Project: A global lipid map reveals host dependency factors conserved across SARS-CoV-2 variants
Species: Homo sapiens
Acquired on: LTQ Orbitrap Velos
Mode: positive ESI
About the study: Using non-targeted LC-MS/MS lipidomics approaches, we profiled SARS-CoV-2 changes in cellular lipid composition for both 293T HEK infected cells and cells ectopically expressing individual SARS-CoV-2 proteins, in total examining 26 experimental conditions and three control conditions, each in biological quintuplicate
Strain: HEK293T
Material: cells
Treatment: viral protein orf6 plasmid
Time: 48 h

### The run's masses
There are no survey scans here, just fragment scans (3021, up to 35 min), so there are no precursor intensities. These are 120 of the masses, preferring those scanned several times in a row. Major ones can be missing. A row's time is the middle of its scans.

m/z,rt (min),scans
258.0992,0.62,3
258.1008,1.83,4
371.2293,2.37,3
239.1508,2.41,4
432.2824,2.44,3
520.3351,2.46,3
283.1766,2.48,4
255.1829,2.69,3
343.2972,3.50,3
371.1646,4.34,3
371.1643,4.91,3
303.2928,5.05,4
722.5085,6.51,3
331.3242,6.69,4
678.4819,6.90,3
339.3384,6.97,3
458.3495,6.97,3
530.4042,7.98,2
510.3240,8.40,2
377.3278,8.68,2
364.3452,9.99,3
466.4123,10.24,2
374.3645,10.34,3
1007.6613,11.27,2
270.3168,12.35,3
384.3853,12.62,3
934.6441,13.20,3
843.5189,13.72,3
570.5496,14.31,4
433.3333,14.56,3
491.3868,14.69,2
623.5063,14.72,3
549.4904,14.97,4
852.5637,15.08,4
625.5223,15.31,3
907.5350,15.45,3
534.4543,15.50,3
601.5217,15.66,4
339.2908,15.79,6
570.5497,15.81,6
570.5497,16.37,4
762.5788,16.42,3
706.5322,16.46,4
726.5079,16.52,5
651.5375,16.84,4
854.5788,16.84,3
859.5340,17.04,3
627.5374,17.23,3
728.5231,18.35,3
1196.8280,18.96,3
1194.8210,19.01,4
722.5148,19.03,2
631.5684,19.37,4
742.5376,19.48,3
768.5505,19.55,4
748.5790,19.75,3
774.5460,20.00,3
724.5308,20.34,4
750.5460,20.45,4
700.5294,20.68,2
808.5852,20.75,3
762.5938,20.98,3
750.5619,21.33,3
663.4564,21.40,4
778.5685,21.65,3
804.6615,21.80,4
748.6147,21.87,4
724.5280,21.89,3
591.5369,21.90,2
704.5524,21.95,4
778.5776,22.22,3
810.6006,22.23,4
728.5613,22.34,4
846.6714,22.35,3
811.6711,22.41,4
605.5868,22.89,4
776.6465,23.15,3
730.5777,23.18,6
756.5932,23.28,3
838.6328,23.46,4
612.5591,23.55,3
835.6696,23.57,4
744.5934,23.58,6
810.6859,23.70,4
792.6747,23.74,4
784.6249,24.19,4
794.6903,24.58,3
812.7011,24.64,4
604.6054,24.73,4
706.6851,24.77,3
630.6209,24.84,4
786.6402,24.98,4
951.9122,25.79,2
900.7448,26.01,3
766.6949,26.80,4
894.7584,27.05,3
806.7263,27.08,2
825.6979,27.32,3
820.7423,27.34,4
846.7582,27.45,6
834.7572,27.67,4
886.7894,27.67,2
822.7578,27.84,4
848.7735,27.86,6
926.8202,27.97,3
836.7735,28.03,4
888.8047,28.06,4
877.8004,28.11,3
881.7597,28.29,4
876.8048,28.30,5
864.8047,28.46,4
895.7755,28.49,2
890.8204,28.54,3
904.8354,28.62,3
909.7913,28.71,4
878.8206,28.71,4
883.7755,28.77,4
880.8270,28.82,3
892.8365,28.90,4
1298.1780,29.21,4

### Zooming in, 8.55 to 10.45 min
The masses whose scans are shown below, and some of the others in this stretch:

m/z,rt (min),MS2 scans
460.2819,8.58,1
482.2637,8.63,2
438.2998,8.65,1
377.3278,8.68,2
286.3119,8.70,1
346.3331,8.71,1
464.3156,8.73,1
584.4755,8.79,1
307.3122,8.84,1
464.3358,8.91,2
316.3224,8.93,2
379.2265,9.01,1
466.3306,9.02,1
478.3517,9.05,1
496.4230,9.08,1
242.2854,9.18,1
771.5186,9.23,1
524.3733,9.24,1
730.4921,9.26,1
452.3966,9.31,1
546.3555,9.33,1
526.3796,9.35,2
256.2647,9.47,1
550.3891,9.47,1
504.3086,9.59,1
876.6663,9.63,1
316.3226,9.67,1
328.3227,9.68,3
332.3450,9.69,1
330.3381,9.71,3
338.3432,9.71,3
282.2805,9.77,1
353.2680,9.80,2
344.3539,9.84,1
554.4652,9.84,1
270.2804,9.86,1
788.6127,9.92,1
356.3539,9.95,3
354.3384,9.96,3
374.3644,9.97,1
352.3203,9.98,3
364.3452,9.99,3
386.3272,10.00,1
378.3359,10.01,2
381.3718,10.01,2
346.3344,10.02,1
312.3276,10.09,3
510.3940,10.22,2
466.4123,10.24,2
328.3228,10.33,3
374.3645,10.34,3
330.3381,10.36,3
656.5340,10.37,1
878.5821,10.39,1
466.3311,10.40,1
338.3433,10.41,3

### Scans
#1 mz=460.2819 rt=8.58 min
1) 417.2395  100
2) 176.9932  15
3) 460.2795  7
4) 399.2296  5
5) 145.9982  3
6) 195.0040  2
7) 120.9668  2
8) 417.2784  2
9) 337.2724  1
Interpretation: A weak lead: LPE O-16:1, C21H44NO6P, [M+Na]+.
Assigned peaks: 460.2795 C21H44NNaO6P+ (precursor); 417.2395 C19H39NaO6P+ loss of C2H5N; 399.2296 C19H37NaO5P+ loss of C2H7NO; 176.9932 C3H7NaO5P+

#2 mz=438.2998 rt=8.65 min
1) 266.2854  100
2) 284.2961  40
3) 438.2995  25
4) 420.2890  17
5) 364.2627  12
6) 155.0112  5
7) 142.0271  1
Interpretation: Appears at about the same time as scan 1, and together they fit one molecule, C21H44NO6P, as [M+Na]+ there and [M+H]+ here. [M+H]+ of LPE O-16:1, C21H44NO6P; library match, given at the level the spectrum supports. The chain is known only by its carbons and double bonds.
Assigned peaks: 438.2995 C21H45NO6P+ (precursor); 420.2890 C21H43NO5P+ loss of H2O; 364.2627 C18H39NO4P+ loss of C3H6O2; 284.2961 C18H38NO+; 266.2854 C18H36N+; 155.0112 C3H8O5P+; 142.0271 C2H9NO4P+

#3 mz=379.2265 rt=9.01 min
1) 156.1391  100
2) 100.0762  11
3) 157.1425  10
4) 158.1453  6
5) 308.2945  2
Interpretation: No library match. No confident formula. Small ions: 156.1391 C9H18NO+, 100.0762 C5H10NO+.

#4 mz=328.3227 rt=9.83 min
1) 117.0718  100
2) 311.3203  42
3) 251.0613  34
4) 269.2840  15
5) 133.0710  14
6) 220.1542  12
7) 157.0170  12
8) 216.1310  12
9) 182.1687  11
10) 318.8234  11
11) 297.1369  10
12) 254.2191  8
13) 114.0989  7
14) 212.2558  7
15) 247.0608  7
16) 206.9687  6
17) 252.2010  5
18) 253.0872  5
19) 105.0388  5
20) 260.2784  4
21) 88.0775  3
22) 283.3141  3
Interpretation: Ion formula probably C20H42NO2+. Much of the strong signal is not assigned to this ion.

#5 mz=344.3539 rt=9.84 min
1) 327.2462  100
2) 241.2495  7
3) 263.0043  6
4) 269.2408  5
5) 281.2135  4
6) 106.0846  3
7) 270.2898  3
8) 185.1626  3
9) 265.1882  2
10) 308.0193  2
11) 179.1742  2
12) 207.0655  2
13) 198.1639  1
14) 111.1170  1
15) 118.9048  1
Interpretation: Ion formula probably C21H46NO2+. A better scan would help confirm this. Much of the strong signal is not assigned to this ion.

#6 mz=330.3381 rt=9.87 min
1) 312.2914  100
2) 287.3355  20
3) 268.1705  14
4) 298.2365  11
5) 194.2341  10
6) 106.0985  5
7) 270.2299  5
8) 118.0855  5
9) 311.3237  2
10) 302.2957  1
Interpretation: Ion formula probably C20H44NO2+. Much of the strong signal is not assigned to this ion.

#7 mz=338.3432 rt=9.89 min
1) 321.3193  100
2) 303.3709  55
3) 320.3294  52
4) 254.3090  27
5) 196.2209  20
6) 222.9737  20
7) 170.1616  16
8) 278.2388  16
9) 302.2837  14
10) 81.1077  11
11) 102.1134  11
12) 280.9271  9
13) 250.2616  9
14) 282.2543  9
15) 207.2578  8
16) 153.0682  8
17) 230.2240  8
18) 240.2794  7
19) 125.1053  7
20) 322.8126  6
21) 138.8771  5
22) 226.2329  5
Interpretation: Ion formula probably C22H44NO+. Much of the strong signal is not assigned to this ion.

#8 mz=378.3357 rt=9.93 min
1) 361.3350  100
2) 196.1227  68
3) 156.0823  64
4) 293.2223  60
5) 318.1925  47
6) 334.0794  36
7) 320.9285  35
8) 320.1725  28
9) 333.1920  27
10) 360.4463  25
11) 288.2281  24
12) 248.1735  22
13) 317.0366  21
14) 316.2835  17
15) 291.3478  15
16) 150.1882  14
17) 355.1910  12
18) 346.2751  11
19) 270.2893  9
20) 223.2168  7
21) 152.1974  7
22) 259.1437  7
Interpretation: Ion formula C22H45NNaO2+; adduct and structure open. This ion alone may not settle the call. Much of the strong signal is not assigned to this ion.

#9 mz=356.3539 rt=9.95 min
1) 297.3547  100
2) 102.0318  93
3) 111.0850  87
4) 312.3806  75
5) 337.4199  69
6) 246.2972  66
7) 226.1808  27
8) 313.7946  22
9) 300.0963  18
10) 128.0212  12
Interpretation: Ion formula probably C22H46NO2+. Much of the strong signal is not assigned to this ion.

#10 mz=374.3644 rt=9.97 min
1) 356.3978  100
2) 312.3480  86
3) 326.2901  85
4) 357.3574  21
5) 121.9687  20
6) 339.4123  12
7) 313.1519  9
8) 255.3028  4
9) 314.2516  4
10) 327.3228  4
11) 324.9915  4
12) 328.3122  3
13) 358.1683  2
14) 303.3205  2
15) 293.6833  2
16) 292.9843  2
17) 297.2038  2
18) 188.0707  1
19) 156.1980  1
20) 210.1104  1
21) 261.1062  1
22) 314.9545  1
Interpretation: Ion formula probably C22H48NO3+. A better scan would help confirm this. Much of the strong signal is not assigned to this ion.

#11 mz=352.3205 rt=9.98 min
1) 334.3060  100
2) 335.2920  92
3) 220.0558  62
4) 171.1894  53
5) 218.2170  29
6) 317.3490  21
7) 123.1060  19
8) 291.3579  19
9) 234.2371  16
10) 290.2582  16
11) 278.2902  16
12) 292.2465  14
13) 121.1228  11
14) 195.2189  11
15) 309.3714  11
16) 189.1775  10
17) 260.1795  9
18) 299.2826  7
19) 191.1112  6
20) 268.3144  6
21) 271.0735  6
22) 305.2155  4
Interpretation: Ion formula probably C20H43NNaO2+. This ion alone may not settle the call. Much of the strong signal is not assigned to this ion.

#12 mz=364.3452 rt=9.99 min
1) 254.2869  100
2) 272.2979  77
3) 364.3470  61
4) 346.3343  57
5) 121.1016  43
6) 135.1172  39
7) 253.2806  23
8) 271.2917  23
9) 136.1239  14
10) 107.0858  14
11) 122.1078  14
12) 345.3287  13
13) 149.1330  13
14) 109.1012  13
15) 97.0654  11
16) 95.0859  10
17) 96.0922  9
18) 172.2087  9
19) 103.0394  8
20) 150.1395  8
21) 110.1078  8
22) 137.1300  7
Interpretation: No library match. No confident formula. Mass differences fit H2O to 346.3343. Small ions: 149.1330 C11H17+, 135.1172 C10H15+, 121.1016 C9H13+, 109.1012 C8H13+, 107.0858 C8H11+, 103.0394 C4H7O3+, 97.0654 C6H9O+, 95.0859 C7H11+.

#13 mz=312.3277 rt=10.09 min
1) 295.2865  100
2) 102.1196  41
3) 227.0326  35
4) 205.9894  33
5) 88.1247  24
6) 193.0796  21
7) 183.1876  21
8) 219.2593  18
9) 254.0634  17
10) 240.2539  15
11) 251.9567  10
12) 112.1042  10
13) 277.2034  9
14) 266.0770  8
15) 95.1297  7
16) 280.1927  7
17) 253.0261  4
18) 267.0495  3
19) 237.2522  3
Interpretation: Ion formula probably C20H42NO+. A better scan would help confirm this. Much of the strong signal is not assigned to this ion.

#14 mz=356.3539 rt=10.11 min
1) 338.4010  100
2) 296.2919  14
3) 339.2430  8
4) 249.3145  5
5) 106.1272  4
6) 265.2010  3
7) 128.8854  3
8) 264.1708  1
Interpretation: Ion formula probably C22H46NO2+. Much of the strong signal is not assigned to this ion.

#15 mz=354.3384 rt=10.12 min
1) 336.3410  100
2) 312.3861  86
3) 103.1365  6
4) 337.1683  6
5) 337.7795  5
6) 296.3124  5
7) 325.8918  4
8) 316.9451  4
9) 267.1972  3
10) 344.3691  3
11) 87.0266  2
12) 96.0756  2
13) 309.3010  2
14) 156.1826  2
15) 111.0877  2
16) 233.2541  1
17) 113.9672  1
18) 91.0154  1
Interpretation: Ion formula probably C22H44NO2+. A better scan would help confirm this. Much of the strong signal is not assigned to this ion.

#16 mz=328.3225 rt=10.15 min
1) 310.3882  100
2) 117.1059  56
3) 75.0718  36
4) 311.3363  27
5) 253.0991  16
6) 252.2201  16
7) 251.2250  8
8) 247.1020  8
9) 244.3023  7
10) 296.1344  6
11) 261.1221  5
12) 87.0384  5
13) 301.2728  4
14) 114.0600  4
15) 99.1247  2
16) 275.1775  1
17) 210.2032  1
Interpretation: Ion formula probably C20H42NO2+. Much of the strong signal is not assigned to this ion.

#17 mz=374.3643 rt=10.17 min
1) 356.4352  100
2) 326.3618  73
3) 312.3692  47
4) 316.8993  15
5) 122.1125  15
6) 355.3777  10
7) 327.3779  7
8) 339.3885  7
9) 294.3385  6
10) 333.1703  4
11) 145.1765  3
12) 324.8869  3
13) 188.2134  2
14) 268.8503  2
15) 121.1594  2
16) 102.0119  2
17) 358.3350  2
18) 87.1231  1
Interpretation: Ion formula probably C22H48NO3+. A better scan would help confirm this. Much of the strong signal is not assigned to this ion.

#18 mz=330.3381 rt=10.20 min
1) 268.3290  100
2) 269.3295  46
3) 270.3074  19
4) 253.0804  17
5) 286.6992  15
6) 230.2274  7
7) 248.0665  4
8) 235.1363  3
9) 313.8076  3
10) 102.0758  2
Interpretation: Ion formula probably C20H44NO2+. Much of the strong signal is not assigned to this ion.

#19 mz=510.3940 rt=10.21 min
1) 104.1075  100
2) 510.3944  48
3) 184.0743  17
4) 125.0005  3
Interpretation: Likely the lipid LPC O-18:0 (C26H56NO6P, [M+H]+).
Assigned peaks: 510.3944 C26H57NO6P+ (precursor); 184.0743 C5H15NO4P+; 104.1075 C5H14NO+

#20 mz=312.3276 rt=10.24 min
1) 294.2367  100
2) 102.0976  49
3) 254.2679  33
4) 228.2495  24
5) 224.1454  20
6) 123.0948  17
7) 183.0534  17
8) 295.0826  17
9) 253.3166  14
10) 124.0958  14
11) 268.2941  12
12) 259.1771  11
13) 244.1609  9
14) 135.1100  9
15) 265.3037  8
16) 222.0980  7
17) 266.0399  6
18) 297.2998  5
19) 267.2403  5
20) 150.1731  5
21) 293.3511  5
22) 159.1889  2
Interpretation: Ion formula probably C20H42NO+. A better scan would help confirm this. Much of the strong signal is not assigned to this ion.

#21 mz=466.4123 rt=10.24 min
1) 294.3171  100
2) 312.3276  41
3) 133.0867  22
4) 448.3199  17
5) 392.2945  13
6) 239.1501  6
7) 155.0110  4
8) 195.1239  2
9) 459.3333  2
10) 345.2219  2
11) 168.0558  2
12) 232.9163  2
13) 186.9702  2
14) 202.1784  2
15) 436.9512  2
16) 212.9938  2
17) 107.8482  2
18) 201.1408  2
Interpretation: Ion formula probably C25H56NO6+. Much of the strong signal is not assigned to this ion.

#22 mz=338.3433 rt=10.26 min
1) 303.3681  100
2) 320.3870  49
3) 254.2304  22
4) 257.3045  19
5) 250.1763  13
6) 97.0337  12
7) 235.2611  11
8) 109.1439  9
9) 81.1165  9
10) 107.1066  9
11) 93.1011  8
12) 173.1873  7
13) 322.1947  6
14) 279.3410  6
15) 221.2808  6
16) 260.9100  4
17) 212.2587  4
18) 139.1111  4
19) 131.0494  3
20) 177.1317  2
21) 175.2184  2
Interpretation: Ion formula probably C22H44NO+. A better scan would help confirm this. Much of the strong signal is not assigned to this ion.

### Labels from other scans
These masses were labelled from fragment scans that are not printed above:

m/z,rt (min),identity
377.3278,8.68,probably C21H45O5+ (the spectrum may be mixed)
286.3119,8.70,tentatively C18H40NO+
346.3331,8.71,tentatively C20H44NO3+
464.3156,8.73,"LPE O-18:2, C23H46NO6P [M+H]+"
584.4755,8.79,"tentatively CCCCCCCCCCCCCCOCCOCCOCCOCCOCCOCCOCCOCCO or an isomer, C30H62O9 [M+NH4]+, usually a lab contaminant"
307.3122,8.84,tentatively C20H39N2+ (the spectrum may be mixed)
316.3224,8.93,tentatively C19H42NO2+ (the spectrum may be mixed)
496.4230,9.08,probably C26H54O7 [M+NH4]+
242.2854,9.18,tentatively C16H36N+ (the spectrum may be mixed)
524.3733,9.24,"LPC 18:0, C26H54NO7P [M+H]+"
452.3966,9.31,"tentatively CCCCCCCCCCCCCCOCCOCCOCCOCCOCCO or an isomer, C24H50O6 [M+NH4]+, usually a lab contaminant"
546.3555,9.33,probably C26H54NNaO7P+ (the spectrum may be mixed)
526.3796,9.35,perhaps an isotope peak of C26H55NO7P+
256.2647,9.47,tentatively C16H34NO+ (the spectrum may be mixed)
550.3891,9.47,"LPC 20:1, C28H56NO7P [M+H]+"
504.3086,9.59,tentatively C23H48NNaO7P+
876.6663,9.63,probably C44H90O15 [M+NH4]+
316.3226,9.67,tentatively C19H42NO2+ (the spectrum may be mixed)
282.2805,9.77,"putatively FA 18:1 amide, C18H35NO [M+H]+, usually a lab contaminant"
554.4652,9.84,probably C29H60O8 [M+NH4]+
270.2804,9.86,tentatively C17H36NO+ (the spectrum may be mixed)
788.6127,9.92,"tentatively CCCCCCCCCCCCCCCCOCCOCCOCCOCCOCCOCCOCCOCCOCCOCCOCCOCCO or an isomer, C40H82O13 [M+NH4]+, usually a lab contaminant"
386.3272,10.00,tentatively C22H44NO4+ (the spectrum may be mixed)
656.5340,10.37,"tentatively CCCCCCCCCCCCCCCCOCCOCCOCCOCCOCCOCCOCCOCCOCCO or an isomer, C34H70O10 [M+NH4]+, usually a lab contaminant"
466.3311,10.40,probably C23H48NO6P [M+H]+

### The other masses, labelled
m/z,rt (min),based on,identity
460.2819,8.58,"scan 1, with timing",probably [M+Na]+ of the molecule that gives 438.2998 (putatively LPE O-16:1)
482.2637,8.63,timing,probably [M+2Na-H]+ of the molecule that gives 438.2998 (putatively LPE O-16:1)
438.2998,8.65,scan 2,"putatively LPE O-16:1, C21H44NO6P [M+H]+"
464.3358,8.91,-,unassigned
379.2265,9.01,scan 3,unassigned
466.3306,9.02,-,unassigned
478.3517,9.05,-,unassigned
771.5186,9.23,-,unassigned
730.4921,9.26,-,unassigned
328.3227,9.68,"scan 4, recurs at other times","tentatively C20H42NO2+ (the spectrum may be mixed) (perhaps background, or a peak's tail)"
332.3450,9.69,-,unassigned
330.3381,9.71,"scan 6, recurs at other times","tentatively C20H44NO2+ (the spectrum may be mixed) (perhaps background, or a peak's tail)"
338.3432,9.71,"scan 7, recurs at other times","tentatively C22H44NO+ (the spectrum may be mixed) (perhaps background, or a peak's tail)"
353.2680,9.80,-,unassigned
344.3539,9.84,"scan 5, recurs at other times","tentatively C21H46NO2+ (the spectrum may be mixed) (perhaps background, or a peak's tail)"
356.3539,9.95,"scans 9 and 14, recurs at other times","tentatively C22H46NO2+ (the spectrum may be mixed) (perhaps background, or a peak's tail)"
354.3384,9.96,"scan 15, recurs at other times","tentatively C22H44NO2+ (the spectrum may be mixed) (perhaps background, or a peak's tail)"
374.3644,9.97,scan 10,tentatively C22H48NO3+ (the spectrum may be mixed)
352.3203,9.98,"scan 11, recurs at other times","tentatively C20H43NNaO2+ (the spectrum may be mixed) (perhaps background, or a peak's tail)"
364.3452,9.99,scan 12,unassigned
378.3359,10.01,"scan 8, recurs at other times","probably C22H45NNaO2+ (the spectrum may be mixed) (perhaps background, or a peak's tail)"
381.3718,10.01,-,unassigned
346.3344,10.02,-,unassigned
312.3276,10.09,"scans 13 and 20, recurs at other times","tentatively C20H42NO+ (the spectrum may be mixed) (perhaps background, or a peak's tail)"
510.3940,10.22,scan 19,"likely LPC O-18:0, C26H56NO6P [M+H]+"
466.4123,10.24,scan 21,tentatively C25H56NO6+ (the spectrum may be mixed)
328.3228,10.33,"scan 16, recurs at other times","tentatively C20H42NO2+ (the spectrum may be mixed) (perhaps background, or a peak's tail)"
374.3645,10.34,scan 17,tentatively C22H48NO3+ (the spectrum may be mixed)
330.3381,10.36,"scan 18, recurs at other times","tentatively C20H44NO2+ (the spectrum may be mixed) (perhaps background, or a peak's tail)"
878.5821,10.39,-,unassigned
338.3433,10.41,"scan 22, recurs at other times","tentatively C22H44NO+ (the spectrum may be mixed) (perhaps background, or a peak's tail)"

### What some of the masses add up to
- At 8.65 min, 3 masses probably come from one molecule, putatively LPE O-16:1 (C21H44NO6P): 438.2998 [M+H]+, 460.2819 [M+Na]+ and 482.2637 [M+2Na-H]+.